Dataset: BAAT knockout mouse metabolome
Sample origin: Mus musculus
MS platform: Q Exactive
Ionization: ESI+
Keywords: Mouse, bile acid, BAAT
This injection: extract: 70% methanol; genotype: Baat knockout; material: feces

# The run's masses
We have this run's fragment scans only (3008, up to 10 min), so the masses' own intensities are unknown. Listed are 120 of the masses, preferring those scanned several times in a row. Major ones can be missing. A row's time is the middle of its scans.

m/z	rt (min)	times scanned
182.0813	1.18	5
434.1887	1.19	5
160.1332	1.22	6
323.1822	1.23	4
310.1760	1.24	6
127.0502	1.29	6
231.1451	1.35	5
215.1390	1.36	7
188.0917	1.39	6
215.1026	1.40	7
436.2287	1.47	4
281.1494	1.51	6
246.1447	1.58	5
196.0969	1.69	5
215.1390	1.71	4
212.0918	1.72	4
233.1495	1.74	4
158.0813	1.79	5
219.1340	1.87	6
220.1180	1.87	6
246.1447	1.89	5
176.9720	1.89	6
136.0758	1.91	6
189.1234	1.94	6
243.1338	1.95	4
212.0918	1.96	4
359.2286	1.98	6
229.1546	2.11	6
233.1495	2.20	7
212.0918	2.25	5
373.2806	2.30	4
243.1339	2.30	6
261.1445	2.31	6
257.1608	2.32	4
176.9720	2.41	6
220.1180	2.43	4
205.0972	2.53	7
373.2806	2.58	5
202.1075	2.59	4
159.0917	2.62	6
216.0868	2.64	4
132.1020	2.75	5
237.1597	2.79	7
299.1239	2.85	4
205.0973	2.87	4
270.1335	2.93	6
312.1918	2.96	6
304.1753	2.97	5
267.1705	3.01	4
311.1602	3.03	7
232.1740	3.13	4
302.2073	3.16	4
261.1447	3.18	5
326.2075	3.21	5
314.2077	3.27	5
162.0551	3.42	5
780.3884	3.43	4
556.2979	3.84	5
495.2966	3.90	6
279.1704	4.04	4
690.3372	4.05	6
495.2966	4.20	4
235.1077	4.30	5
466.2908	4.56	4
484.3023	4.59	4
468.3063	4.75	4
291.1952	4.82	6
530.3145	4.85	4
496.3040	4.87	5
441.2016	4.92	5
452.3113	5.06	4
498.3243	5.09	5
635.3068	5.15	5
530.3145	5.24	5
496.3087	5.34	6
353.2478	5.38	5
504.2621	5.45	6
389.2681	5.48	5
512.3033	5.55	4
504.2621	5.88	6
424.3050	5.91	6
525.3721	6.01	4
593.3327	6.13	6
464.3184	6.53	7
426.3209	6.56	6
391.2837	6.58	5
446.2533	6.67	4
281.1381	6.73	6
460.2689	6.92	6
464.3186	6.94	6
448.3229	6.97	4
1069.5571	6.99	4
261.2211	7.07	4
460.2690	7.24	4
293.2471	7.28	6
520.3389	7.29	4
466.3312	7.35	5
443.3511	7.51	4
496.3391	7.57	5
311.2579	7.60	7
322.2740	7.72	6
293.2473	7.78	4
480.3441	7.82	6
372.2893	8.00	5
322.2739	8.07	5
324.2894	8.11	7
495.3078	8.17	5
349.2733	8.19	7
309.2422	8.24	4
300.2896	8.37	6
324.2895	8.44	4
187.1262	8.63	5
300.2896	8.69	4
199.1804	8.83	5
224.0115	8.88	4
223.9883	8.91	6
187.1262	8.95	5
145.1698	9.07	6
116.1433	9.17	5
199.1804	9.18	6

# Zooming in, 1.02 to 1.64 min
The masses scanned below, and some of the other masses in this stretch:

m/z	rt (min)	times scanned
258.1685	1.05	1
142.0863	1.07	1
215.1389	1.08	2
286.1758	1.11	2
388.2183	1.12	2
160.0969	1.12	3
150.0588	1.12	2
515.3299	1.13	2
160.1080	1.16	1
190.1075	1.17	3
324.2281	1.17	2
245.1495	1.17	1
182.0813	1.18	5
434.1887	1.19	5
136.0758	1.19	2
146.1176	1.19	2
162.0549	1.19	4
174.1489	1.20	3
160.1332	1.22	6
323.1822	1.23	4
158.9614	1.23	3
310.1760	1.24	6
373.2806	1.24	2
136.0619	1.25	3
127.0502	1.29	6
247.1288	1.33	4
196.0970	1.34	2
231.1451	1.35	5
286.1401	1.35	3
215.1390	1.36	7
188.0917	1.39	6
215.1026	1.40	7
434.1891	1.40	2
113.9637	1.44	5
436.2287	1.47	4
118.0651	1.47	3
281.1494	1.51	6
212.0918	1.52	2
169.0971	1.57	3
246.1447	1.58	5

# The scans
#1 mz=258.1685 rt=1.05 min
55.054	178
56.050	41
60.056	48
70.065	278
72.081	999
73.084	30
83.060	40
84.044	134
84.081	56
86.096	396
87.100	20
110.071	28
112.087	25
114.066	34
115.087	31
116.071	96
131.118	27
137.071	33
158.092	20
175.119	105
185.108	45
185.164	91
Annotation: Tentative composition C13H24NO4+. This spectrum alone may not be enough to confirm it. Confidence 0.69.
Peak formulas, by exact mass: m/z 55.054 C4H7+ | m/z 56.050 C3H6N+ | m/z 70.065 C4H8N+ | m/z 72.081 C4H10N+ | m/z 84.044 C4H6NO+ | m/z 84.081 C5H10N+ | m/z 86.096 C5H12N+ | m/z 116.071 C5H10NO2+
Structure candidates for C13H23NO4 [M+H]+, most likely first: 4-oxo-4-(2,2,6,6-tetramethylpiperidin-4-yl)oxybutanoic acid, CC1(C)CC(OC(=O)CCC(=O)O)CC(C)(C)N1, p=0.26 | other, p=0.74

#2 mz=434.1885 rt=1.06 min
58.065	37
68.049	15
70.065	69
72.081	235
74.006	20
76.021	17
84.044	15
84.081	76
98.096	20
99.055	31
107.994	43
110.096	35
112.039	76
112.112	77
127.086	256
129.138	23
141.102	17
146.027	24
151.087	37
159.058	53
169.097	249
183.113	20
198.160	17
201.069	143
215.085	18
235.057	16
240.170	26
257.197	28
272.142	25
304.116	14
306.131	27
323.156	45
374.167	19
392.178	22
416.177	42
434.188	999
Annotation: Ion C17H32N5O4S2+, likely [M+H]+ of C17H31N5O4S2; structure open. Confidence 0.86. Class: Carboxylic acids and derivatives.
Peak formulas, by exact mass: m/z 58.065 C3H8N+ | m/z 68.049 C4H6N+ | m/z 70.065 C4H8N+ | m/z 72.081 C4H10N+ | m/z 74.006 C2H4NS+ | m/z 76.021 C2H6NS+ | m/z 84.044 C4H6NO+ | m/z 84.081 C5H10N+ | m/z 98.096 C6H12N+ | m/z 99.055 C4H7N2O+ | m/z 107.994 C2H6NS2+ | m/z 110.096 C7H12N+ | m/z 112.039 C5H6NO2+ | m/z 112.112 C7H14N+ | m/z 127.086 C6H11N2O+ | m/z 129.138 C7H17N2+ | m/z 141.102 C7H13N2O+ | m/z 146.027 C5H8NO2S+ | m/z 151.087 C8H11N2O+ | m/z 159.058 C6H11N2OS+ | m/z 169.097 C8H13N2O2+ | m/z 183.113 C9H15N2O2+ | m/z 198.160 C10H20N3O+ | m/z 240.170 C12H22N3O2+ | m/z 257.197 C12H25N4O2+ | m/z 272.142 C12H22N3O2S+ | m/z 304.116 C12H22N3O2S2+ | m/z 306.131 C12H24N3O2S2+ | m/z 323.156 C12H27N4O2S2+ | m/z 374.167 C15H28N5O2S2+ loss of C2H4O2 | m/z 392.178 C15H30N5O3S2+ loss of C2H2O | m/z 416.177 C17H30N5O3S2+ loss of H2O | m/z 434.188 precursor

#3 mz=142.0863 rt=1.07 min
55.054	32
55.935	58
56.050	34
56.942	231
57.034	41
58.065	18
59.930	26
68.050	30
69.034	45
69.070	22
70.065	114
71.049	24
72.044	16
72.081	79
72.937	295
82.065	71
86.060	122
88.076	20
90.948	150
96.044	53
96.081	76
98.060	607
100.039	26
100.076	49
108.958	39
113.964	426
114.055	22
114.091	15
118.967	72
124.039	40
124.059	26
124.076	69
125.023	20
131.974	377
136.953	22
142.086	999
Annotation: Composition C7H12NO2+; not identified further.

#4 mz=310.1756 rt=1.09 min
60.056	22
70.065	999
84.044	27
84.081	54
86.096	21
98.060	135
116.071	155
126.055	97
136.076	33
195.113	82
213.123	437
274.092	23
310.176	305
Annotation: [M+H]+ of C15H23N3O4; probably Pro-Pro-Pro, O=C(O)C1CCCN1C(=O)C1CCCN1C(=O)C1CCCN1 or a near isomer. Confidence 0.79. Class: Polypeptides.
Peak formulas, by exact mass: m/z 70.065 C4H8N+ | m/z 84.081 C5H10N+ | m/z 98.060 C5H8NO+ | m/z 116.071 C5H10NO2+ | m/z 126.055 C6H8NO2+ | m/z 195.113 C10H15N2O2+ | m/z 213.123 C10H17N2O3+ loss of C5H7NO | m/z 310.176 precursor

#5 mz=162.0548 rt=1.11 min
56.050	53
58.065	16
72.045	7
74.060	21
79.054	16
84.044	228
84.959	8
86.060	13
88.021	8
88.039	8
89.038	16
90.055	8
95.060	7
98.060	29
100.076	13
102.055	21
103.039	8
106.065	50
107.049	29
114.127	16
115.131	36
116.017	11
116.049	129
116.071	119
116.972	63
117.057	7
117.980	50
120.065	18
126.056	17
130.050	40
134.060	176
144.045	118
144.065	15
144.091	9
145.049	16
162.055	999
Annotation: Ion C9H8NO2+, likely [M+H]+ of C9H7NO2; structure open.

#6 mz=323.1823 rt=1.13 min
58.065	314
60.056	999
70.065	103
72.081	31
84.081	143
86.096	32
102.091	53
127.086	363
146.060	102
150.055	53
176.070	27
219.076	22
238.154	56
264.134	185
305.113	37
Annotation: Tentative composition C14H23N6O3+. Confidence 0.58.
Peak formulas, by exact mass: m/z 58.065 C3H8N+ | m/z 70.065 C4H8N+ | m/z 84.081 C5H10N+ | m/z 102.091 C5H12NO+ | m/z 127.086 C6H11N2O+ | m/z 146.060 C9H8NO+ | m/z 150.055 C8H8NO2+ | m/z 238.154 C12H20N3O2+ loss of C2H3N3O | m/z 264.134 C13H18N3O3+ loss of CH5N3

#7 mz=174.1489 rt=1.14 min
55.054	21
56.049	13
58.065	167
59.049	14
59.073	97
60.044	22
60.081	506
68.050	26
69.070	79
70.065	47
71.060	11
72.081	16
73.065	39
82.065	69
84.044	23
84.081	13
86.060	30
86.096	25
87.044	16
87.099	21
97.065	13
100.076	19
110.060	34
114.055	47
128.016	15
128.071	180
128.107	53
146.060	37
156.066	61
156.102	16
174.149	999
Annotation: Ion C9H20NO2+, likely [M+H]+ of C9H19NO2; structure open. Confidence 0.71. Class: Carboxylic acids and derivatives.
Peak formulas, by exact mass: m/z 55.054 C4H7+ | m/z 58.065 C3H8N+ | m/z 60.044 C2H6NO+ | m/z 60.081 C3H10N+ | m/z 68.050 C4H6N+ | m/z 69.070 C5H9+ | m/z 70.065 C4H8N+ | m/z 73.065 C4H9O+ | m/z 82.065 C5H8N+ | m/z 84.044 C4H6NO+ | m/z 86.060 C4H8NO+ loss of C5H12O | m/z 86.096 C5H12N+ loss of C4H8O2 | m/z 128.107 C7H14NO+ loss of C2H6O | m/z 174.149 precursor
Structure candidates for C9H19NO2 [M+H]+, most likely first: 3-methyl-2-(trimethylammonio)pentanoate, CCC(C)C(C(=O)[O-])[N+](C)(C)C, p=0.17 | [(1S)-1-carboxy-3-methylbutyl]-trimethylazanium, CC(C)CC(C(=O)[O-])[N+](C)(C)C, p=0.11 | other, p=0.72

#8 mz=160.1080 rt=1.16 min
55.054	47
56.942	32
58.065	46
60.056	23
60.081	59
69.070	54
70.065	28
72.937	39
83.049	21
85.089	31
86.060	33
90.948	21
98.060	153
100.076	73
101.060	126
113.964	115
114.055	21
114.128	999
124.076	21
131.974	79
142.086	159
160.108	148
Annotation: Ion C6H14N3O2+, likely [M+H]+ of C6H13N3O2; structure open. Some main peaks are unassigned, so the spectrum may be mixed.

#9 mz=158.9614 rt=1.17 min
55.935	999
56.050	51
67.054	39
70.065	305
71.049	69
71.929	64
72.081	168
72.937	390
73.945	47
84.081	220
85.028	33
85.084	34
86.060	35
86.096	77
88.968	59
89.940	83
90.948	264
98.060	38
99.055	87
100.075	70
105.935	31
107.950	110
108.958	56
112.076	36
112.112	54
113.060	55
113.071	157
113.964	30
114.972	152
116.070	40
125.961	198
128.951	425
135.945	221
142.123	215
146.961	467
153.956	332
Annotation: Reads as salt cluster ion. Confidence 0.80.

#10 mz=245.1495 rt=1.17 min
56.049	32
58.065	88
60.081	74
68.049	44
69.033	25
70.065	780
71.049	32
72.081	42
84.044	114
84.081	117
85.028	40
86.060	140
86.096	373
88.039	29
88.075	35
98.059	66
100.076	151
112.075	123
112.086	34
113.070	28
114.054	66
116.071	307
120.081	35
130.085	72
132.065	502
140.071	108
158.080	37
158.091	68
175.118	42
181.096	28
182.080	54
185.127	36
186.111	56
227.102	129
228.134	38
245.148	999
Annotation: Ion C11H21N2O4+, likely [M+H]+ of C11H20N2O4; structure open. Confidence 0.76. Class: Carboxylic acids and derivatives.
Peak formulas, by exact mass: m/z 56.049 C3H6N+ | m/z 58.065 C3H8N+ | m/z 60.081 C3H10N+ | m/z 68.049 C4H6N+ | m/z 70.065 C4H8N+ | m/z 71.049 C4H7O+ | m/z 72.081 C4H10N+ | m/z 84.044 C4H6NO+ | m/z 84.081 C5H10N+ | m/z 85.028 C4H5O2+ | m/z 86.060 C4H8NO+ | m/z 86.096 C5H12N+ | m/z 88.075 C4H10NO+ | m/z 98.059 C5H8NO+ | m/z 100.076 C5H10NO+ | m/z 112.075 C6H10NO+ | m/z 114.054 C5H8NO2+ | m/z 116.071 C5H10NO2+ | m/z 120.081 C8H10N+ | m/z 130.085 C6H12NO2+ | m/z 132.065 C5H10NO3+ | m/z 140.071 C7H10NO2+ | m/z 245.148 precursor
Structure candidates for C11H20N2O4 [M+H]+, most likely first: isoleucyl-hydroxyproline, CCC(C)C(N)C(=O)N1CC(O)CC1C(=O)O, p=0.09 | CC(C)CC(N)C(=O)N1CC(O)CC1C(=O)O, p=0.09 | other, p=0.82

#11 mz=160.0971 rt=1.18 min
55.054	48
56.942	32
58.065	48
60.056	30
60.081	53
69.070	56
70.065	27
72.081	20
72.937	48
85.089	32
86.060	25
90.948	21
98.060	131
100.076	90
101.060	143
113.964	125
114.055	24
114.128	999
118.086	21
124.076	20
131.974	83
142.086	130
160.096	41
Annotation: Ion C7H14NO3+, likely [M+H]+ of C7H13NO3; structure open. Some main peaks are unassigned, so the spectrum may be mixed.

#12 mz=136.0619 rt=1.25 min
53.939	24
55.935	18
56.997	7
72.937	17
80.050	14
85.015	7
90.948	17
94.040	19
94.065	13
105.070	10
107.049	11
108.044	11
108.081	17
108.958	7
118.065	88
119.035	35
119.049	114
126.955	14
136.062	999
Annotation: Composition C5H6N5+; not identified further.

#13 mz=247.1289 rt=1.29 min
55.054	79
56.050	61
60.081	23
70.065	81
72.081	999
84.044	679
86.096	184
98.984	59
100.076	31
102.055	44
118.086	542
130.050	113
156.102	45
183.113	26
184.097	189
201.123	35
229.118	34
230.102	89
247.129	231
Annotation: Tentatively gamma-glutamylvaline, CC(C)C(NC(=O)CCC(N)C(=O)O)C(=O)O (C10H18N2O5, [M+H]+). Confidence 0.70. Class: Carboxylic acids and derivatives.
Peak formulas, by exact mass: m/z 55.054 C4H7+ | m/z 56.050 C3H6N+ | m/z 70.065 C4H8N+ | m/z 72.081 C4H10N+ | m/z 84.044 C4H6NO+ | m/z 86.096 C5H12N+ | m/z 102.055 C4H8NO2+ | m/z 118.086 C5H12NO2+ | m/z 130.050 C5H8NO3+ | m/z 156.102 C8H14NO2+ loss of C2H5NO3 | m/z 184.097 C9H14NO3+ loss of CH5NO2 | m/z 230.102 C10H16NO5+ loss of NH3 | m/z 247.129 precursor
Structure candidates for C10H18N2O5 [M+H]+, most likely first: gamma-glutamylvaline, CC(C)C(NC(=O)CCC(N)C(=O)O)C(=O)O, p=0.70 | 2-amino-5-[[(1S)-1-carboxybutyl]amino]-5-oxopentanoic acid, CCCC(NC(=O)CCC(N)C(=O)O)C(=O)O, p=0.04 | other, p=0.26

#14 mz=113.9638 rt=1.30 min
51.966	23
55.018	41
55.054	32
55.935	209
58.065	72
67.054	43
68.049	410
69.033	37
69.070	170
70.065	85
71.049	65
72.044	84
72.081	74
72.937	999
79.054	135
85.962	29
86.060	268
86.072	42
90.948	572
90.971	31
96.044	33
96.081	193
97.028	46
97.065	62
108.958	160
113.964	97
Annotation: Probably not a sample metabolite as such: iron adduct ion, FeC2H4NO+. Confidence 0.97.

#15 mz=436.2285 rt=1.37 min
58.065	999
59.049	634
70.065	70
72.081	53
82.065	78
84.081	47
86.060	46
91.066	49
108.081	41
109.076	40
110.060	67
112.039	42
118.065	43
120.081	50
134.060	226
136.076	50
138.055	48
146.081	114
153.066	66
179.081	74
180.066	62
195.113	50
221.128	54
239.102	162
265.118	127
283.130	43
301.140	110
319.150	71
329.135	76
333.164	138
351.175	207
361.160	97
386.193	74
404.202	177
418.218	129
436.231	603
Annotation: Tentative composition C19H30N7O5+. A better scan would help confirm this. Confidence 0.67.
Peak formulas, by exact mass: m/z 58.065 C3H8N+ | m/z 59.049 C3H7O+ | m/z 70.065 C4H8N+ | m/z 72.081 C4H10N+ | m/z 82.065 C5H8N+ | m/z 84.081 C5H10N+ | m/z 86.060 C4H8NO+ | m/z 108.081 C7H10N+ | m/z 109.076 C6H9N2+ | m/z 110.060 C6H8NO+ | m/z 112.039 C5H6NO2+ | m/z 118.065 C8H8N+ | m/z 120.081 C8H10N+ | m/z 134.060 C8H8NO+ | m/z 136.076 C8H10NO+ | m/z 138.055 C7H8NO2+ | m/z 146.081 C6H12NO3+ | m/z 153.066 C7H9N2O2+ | m/z 179.081 C9H11N2O2+ | m/z 180.066 C9H10NO3+ | m/z 195.113 C10H15N2O2+ | m/z 221.128 C12H17N2O2+ | m/z 239.102 C11H15N2O4+ | m/z 265.118 C13H17N2O4+ | m/z 283.130 C13H19N2O5+ | m/z 301.140 C14H17N6O2+ | m/z 386.193 C18H24N7O3+ | m/z 418.218 C19H28N7O4+ loss of H2O | m/z 436.231 precursor

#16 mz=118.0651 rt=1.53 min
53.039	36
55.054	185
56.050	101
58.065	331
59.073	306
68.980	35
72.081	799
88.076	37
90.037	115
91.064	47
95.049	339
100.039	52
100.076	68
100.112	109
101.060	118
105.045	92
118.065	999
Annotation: Composition C8H8N+; not identified further.

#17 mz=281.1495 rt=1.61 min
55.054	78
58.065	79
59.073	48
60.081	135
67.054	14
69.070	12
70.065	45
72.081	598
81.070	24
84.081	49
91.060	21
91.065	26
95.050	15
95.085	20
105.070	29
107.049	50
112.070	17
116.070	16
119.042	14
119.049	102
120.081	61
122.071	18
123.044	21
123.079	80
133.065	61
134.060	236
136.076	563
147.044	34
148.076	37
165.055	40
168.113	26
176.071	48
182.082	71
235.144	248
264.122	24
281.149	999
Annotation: Tentatively C[N+](C)(C)CC(=O)NC(Cc1ccc(O)cc1)C(=O)O (C14H21N2O4, [M]+). Confidence 0.67. Class: Carboxylic acids and derivatives.
Peak formulas, by exact mass: m/z 55.054 C4H7+ | m/z 58.065 C3H8N+ | m/z 60.081 C3H10N+ | m/z 70.065 C4H8N+ | m/z 72.081 C4H10N+ | m/z 81.070 C6H9+ | m/z 84.081 C5H10N+ | m/z 105.070 C8H9+ | m/z 107.049 C7H7O+ | m/z 119.049 C8H7O+ | m/z 120.081 C8H10N+ | m/z 133.065 C9H9O+ | m/z 134.060 C8H8NO+ | m/z 136.076 C8H10NO+ | m/z 147.044 C9H7O2+ | m/z 148.076 C9H10NO+ | m/z 165.055 C9H9O3+ | m/z 176.071 C10H10NO2+ | m/z 182.082 C9H12NO3+ loss of C5H9NO | m/z 235.144 C13H19N2O2+ loss of CH2O2 | m/z 264.122 C14H18NO4+ loss of NH3 | m/z 281.149 precursor
Structure candidates, most likely first: C[N+](C)(C)CC(=O)NC(Cc1ccc(O)cc1)C(=O)O as [M]+, p=0.67 | Val-Tyr, CC(C)C(N)C(=O)NC(Cc1ccc(O)cc1)C(=O)O as [M+H]+, p=0.10 | other, p=0.23

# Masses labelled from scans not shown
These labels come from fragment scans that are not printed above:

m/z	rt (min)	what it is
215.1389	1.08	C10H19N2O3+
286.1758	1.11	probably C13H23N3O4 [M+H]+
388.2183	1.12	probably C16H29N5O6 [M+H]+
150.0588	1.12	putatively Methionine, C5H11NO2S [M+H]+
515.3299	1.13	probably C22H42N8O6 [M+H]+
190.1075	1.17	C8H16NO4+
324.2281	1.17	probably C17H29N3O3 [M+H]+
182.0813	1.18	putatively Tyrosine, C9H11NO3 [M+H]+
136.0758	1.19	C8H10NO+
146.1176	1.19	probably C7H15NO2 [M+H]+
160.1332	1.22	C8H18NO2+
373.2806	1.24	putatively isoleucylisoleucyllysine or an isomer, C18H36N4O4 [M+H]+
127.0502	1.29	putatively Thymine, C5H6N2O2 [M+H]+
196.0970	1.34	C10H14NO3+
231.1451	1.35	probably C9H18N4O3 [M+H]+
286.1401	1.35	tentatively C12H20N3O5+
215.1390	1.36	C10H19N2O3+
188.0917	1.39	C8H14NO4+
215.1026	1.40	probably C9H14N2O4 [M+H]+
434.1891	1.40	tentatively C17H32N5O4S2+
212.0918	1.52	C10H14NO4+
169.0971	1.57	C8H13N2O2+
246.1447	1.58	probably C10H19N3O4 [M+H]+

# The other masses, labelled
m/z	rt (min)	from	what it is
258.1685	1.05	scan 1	tentatively C13H24NO4+
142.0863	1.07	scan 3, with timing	probably [M+H-H2O]+ of the molecule that gives 160.0969 (C7H13NO3)
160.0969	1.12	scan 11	probably C7H13NO3 [M+H]+ (the spectrum may be mixed)
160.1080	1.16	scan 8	probably C6H13N3O2 [M+H]+ (the spectrum may be mixed)
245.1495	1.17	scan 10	probably C11H20N2O4 [M+H]+
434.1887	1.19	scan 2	probably C17H31N5O4S2 [M+H]+
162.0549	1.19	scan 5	probably C9H7NO2 [M+H]+
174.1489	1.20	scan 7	probably C9H19NO2 [M+H]+
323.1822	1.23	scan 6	tentatively C14H23N6O3+
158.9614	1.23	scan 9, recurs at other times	probably a salt cluster ion (perhaps background, or a peak's tail)
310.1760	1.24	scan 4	likely Pro-Pro-Pro or an isomer, C15H23N3O4 [M+H]+
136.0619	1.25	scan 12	probably C5H6N5+
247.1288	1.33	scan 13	tentatively gamma-glutamylvaline, C10H18N2O5 [M+H]+
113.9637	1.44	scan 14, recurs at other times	probably an iron adduct ion (perhaps background, or a peak's tail)
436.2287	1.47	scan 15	tentatively C19H30N7O5+
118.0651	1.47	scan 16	probably C8H8N+
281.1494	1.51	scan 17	tentatively C[N+](C)(C)CC(=O)NC(Cc1ccc(O)cc1)C(=O)O, C14H21N2O4 [M]+

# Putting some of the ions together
- At 1.12 min, 2 masses probably come from one molecule, C7H13NO3: 160.0969 [M+H]+ and 142.0863 [M+H-H2O]+.